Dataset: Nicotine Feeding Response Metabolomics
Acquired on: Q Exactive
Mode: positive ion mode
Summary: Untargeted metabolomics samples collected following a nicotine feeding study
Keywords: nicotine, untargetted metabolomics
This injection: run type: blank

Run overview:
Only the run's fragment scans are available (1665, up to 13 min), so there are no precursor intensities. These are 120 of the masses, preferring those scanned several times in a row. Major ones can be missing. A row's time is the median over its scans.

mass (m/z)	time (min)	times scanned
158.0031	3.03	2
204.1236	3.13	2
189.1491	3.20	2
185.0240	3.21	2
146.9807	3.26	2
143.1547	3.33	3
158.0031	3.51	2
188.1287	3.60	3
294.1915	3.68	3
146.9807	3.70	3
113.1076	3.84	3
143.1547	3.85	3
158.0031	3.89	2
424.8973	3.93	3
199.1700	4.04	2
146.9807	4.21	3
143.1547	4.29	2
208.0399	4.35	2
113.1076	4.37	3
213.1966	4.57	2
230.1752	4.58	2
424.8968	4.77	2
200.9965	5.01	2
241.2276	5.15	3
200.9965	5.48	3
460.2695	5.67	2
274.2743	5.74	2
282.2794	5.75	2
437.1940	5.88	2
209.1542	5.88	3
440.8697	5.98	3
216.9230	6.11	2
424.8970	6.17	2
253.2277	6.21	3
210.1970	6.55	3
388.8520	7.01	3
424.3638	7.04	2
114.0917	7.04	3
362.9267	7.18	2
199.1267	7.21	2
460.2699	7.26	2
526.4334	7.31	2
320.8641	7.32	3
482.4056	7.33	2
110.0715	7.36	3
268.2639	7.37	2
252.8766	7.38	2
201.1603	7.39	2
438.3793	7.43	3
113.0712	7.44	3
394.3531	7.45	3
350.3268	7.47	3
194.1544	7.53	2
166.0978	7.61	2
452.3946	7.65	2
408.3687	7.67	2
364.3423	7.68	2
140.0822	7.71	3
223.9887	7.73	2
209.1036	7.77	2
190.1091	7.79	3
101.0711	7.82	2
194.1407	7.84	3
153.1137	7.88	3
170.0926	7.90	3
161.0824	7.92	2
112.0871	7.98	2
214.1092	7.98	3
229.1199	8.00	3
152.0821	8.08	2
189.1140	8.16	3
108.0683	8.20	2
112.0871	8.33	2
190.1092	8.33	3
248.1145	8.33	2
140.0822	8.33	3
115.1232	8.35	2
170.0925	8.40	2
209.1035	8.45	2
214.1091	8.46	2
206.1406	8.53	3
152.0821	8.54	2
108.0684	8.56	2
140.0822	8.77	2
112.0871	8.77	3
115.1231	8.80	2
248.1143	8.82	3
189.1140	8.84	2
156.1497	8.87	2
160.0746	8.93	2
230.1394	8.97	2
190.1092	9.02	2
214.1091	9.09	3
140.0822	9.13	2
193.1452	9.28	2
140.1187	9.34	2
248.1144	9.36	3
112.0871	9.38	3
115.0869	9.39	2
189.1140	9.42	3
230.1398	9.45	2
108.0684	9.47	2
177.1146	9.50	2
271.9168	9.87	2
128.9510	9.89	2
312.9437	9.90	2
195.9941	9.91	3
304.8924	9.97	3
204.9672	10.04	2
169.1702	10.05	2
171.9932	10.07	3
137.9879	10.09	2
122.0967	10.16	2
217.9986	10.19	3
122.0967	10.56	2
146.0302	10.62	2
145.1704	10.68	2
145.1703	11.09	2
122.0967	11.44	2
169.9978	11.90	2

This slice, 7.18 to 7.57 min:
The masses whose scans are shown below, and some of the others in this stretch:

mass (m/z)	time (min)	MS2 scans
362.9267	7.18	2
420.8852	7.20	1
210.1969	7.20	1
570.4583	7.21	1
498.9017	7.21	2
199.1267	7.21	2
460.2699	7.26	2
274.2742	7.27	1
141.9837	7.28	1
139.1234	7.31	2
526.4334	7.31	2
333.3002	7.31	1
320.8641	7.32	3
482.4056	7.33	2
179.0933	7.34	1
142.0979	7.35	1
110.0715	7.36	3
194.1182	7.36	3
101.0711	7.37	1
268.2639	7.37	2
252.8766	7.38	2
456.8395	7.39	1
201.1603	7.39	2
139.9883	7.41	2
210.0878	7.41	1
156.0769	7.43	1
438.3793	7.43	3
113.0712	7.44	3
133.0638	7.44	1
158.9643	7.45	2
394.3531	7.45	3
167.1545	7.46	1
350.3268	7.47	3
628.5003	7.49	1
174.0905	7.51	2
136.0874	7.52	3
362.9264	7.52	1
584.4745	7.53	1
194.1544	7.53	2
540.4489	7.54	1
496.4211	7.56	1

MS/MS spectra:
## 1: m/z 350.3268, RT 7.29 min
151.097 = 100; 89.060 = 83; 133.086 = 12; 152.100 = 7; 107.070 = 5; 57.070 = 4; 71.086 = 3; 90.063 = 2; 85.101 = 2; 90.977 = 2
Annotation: Tentatively 2-[2-(2-tridecoxyethoxy)ethoxy]ethanol, CCCCCCCCCCCCCOCCOCCOCCO or a related isomer (C19H40O4, [M+NH4]+). Likely class: Organooxygen compounds.
Annotated peaks: 151.097 C6H15O4+; 107.070 C4H11O3+

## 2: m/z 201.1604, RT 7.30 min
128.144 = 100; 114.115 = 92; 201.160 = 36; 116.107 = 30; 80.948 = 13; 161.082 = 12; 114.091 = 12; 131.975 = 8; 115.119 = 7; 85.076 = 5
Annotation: By mass alone: 128.144 C8H18N+, 116.107 C6H14NO+, 114.091 C6H12NO+. Ranked ion formulas (unconfirmed): C10H21N2O2+, score 0.30. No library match.

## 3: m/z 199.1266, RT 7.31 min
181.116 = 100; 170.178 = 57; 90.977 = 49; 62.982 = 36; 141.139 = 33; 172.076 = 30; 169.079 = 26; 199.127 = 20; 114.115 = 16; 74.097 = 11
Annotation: Mass differences fit H2O to 181.116. By mass alone: 141.139 C8H17N2+, 74.097 C4H12N+. No confident formula. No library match.

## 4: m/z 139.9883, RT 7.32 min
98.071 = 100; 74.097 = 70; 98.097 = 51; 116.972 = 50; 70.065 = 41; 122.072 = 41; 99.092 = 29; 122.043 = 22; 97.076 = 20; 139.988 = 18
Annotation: No confident formula. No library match.

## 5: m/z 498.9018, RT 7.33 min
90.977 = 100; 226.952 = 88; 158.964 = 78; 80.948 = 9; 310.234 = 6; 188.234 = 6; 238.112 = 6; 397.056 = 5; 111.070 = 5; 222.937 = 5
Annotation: Reads as salt cluster ion.

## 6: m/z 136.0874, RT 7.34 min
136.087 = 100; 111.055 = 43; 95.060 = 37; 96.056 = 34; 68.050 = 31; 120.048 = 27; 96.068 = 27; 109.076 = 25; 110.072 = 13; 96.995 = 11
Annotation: Tentative composition C7H10N3+. This scan alone may not settle the call.
Annotated peaks: 136.087 C7H10N3+ (precursor); 110.072 C5H8N3+ (C2H2 lost); 109.076 C6H9N2+ (HCN lost); 96.056 C4H6N3+ (C3H4 lost); 95.060 C5H7N2+ (C2H3N lost); 68.050 C4H6N+ (C3H4N2 lost)

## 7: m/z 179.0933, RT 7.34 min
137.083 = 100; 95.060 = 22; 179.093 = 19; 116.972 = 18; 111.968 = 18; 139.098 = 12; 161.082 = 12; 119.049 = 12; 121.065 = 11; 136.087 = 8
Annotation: C8H11N4O+; most likely C8H10N4O as [M+H]+. No structure assigned.
Annotated peaks: 179.093 C8H11N4O+ (precursor); 161.082 C8H9N4+ (H2O lost); 137.083 C6H9N4+ (C2H2O lost); 136.087 C7H10N3+ (HNCO lost); 95.060 C5H7N2+ (C3H4N2O lost)

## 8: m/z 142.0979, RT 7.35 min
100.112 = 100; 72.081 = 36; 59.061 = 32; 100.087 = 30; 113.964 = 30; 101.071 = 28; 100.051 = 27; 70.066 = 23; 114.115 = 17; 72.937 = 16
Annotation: The ion is C6H12N3O+. This scan alone may not settle the call.

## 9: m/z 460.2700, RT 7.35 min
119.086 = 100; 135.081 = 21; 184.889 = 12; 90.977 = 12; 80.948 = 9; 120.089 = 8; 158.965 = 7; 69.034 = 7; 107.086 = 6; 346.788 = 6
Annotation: By mass alone: 135.081 C9H11O+, 119.086 C9H11+, 107.086 C8H11+, 69.034 C4H5O+. Ranked ion formulas (unconfirmed): C26H38NO6+, score 0.38. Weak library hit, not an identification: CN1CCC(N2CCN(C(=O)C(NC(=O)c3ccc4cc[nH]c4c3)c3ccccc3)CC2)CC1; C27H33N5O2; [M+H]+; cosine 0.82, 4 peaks.

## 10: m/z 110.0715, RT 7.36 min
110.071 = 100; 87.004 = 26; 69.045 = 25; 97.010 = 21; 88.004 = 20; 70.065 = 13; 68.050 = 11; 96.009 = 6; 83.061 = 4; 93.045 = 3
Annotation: The ion is C5H8N3+. This scan alone may not settle the call.

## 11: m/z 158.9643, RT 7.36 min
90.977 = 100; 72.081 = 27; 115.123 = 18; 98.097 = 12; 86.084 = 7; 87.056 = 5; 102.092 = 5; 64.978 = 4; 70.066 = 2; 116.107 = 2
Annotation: No confident formula. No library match.

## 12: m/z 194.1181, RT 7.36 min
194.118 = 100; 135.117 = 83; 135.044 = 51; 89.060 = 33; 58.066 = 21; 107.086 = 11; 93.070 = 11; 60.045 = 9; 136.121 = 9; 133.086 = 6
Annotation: Tentative composition C11H16NO2+. This scan alone may not settle the call.
Structure candidates, most likely first: (3-carboxyphenyl)methyl-trimethylazanium, C[N+](C)(C)Cc1cccc(C(=O)O)c1 as [M]+: 24%; (4-carboxyphenyl)methyl-trimethylazanium, C[N+](C)(C)Cc1ccc(C(=O)O)cc1 as [M]+: 13%; 1,3-Benzodioxolylbutanamine, CCC(N)Cc1ccc2c(c1)OCO2 as [M+H]+: 5%; other: 58%
Annotated peaks: 194.118 C11H16NO2+ (precursor); 135.117 C10H15+ (CHNO2 lost); 135.044 C8H7O2+ (C3H9N lost); 107.086 C8H11+ (C3H5NO2 lost); 93.070 C7H9+; 60.045 C2H6NO+; 58.066 C3H8N+

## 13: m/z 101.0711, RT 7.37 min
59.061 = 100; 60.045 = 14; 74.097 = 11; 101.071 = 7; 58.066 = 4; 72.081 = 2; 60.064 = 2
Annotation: C4H9N2O+; most likely C4H8N2O as [M+H]+. No structure assigned.
Structure candidates for C4H8N2O [M+H]+, most likely first: N-(1-aminoethenyl)acetamide, C=C(N)NC(C)=O: 19%; N-(methyliminomethyl)acetamide, CN=CNC(C)=O: 7%; other: 74%
Annotated peaks: 101.071 C4H9N2O+ (precursor); 60.045 C2H6NO+ (C2H3N lost); 59.061 C2H7N2+ (C2H2O lost); 58.066 C3H8N+ (HNCO lost)

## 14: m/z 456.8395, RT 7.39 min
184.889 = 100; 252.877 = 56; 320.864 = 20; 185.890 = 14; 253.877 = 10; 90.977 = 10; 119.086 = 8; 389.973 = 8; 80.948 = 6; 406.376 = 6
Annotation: Reads as inorganic or metal-containing ion.

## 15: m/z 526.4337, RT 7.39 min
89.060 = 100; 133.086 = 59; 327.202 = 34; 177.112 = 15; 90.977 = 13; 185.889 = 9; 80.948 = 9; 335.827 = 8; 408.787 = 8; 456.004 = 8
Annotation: Tentatively CCCCCCCCCCCCCOCCOCCOCCOCCOCCOCCOCCO or a related isomer (C27H56O8, [M+NH4]+). Likely class: Organooxygen compounds. This scan alone may not settle the call.
Annotated peaks: 327.202 C14H31O8+

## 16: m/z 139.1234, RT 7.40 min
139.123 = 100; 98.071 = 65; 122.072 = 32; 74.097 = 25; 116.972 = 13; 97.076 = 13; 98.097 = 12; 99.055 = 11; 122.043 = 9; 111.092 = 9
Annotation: Tentative composition C8H15N2+. The call may need more than this one scan.

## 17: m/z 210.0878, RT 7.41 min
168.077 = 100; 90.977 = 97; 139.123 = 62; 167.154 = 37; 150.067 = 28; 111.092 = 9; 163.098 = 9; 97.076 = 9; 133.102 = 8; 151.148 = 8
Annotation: The ion is C9H12N3O3+. This scan alone may not settle the call. Much of the strong signal is not assigned to this ion.

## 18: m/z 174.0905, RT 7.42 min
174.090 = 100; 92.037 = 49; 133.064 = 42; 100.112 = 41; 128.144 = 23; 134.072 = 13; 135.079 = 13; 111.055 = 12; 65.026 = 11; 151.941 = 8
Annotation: By mass alone: 134.072 C7H8N3+, 100.112 C6H14N+. No confident formula. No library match.

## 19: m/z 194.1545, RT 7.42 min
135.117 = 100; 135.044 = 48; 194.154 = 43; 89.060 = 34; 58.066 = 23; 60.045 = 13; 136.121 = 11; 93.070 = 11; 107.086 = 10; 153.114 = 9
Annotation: C12H20NO+; most likely C12H19NO as [M+H]+. No structure assigned. This scan alone may not settle the call.
Annotated peaks: 194.154 C12H20NO+ (precursor); 135.117 C10H15+ (C2H5NO lost); 107.086 C8H11+ (C4H9NO lost); 93.070 C7H9+; 60.045 C2H6NO+; 58.066 C3H8N+

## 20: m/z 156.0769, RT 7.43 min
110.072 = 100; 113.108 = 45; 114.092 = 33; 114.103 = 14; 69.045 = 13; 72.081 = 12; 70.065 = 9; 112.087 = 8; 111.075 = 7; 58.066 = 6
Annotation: Likely histidine, NC(Cc1c[nH]cn1)C(=O)O (C6H9N3O2, [M+H]+). Likely class: Carboxylic acids and derivatives.
Structure candidates for C6H9N3O2 [M+H]+, most likely first: histidine, NC(Cc1c[nH]cn1)C(=O)O: 83%; other: 17%
Annotated peaks: 112.087 C5H10N3+ (CO2 lost); 110.072 C5H8N3+ histidine immonium; 72.081 C4H10N+ (C2N2O2 lost); 70.065 C4H8N+ (C2H2N2O2 lost); 69.045 C3H5N2+ (C3H5NO2 lost); 58.066 C3H8N+ (C3H2N2O2 lost)

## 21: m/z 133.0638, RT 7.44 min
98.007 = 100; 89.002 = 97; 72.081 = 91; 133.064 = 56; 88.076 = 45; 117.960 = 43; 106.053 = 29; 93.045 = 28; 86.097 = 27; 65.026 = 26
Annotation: Mass differences fit HCN to 106.053. By mass alone: 93.045 C5H5N2+, 86.097 C5H12N+, 72.081 C4H10N+. Often a marker: 86.097 (leucine or isoleucine immonium); isomers are possible. No confident formula. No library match.

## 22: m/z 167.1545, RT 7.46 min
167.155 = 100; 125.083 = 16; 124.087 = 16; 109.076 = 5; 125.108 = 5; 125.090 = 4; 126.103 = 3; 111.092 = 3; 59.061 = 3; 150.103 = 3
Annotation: Tentative composition C10H19N2+. The call may need more than this one scan.

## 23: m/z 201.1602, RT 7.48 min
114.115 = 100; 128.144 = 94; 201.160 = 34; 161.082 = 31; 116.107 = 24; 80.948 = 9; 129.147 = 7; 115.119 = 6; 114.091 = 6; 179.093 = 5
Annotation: By mass alone: 128.144 C8H18N+, 116.107 C6H14NO+, 114.091 C6H12NO+. No confident formula. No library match.

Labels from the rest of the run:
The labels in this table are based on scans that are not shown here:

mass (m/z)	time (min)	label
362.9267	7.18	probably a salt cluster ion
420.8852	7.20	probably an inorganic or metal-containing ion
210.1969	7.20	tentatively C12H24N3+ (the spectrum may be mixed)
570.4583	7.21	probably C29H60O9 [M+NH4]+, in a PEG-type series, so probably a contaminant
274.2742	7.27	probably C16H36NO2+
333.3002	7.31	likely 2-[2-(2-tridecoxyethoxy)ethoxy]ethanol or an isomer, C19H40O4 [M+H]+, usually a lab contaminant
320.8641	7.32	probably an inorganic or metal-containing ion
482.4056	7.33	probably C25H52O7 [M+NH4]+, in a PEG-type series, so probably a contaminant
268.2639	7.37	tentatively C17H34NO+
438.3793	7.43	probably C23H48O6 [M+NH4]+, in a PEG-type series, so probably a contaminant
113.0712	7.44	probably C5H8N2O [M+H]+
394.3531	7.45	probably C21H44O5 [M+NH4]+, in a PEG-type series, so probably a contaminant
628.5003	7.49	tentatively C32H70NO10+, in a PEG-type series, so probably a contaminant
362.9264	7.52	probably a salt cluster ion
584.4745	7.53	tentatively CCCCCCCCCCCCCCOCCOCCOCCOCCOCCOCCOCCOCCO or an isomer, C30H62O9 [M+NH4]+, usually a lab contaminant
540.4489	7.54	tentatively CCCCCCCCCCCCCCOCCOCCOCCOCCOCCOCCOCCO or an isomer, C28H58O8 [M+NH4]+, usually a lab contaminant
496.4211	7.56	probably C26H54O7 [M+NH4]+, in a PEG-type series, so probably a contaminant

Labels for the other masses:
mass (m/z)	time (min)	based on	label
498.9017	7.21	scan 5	probably a salt cluster ion
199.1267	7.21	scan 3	unassigned
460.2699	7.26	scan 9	unassigned
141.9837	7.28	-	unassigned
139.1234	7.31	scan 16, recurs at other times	tentatively C8H15N2+ (perhaps background, or a peak's tail)
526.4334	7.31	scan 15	tentatively CCCCCCCCCCCCCOCCOCCOCCOCCOCCOCCOCCO or an isomer, C27H56O8 [M+NH4]+, usually a lab contaminant
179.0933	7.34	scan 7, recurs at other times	probably C8H10N4O [M+H]+ (perhaps background, or a peak's tail)
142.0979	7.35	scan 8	probably C6H12N3O+
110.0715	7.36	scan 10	probably C5H8N3+
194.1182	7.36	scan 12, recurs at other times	tentatively C11H16NO2+ (perhaps background, or a peak's tail)
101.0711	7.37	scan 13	probably C4H8N2O [M+H]+
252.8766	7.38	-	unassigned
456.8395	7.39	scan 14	probably an inorganic or metal-containing ion
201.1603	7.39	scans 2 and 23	unassigned
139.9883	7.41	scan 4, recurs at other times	unassigned (perhaps background, or a peak's tail)
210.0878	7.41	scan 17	probably C9H12N3O3+ (the spectrum may be mixed)
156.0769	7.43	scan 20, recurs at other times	likely histidine, C6H9N3O2 [M+H]+ (perhaps background, or a peak's tail)
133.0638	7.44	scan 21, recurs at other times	unassigned (perhaps background, or a peak's tail)
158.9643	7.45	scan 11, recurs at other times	unassigned (perhaps background, or a peak's tail)
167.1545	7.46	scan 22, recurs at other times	tentatively C10H19N2+ (perhaps background, or a peak's tail)
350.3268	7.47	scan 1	tentatively 2-[2-(2-tridecoxyethoxy)ethoxy]ethanol or an isomer, C19H40O4 [M+NH4]+, usually a lab contaminant
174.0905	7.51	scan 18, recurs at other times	unassigned (perhaps background, or a peak's tail)
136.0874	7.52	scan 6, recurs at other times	tentatively C7H10N3+ (perhaps background, or a peak's tail)
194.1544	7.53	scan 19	probably C12H19NO [M+H]+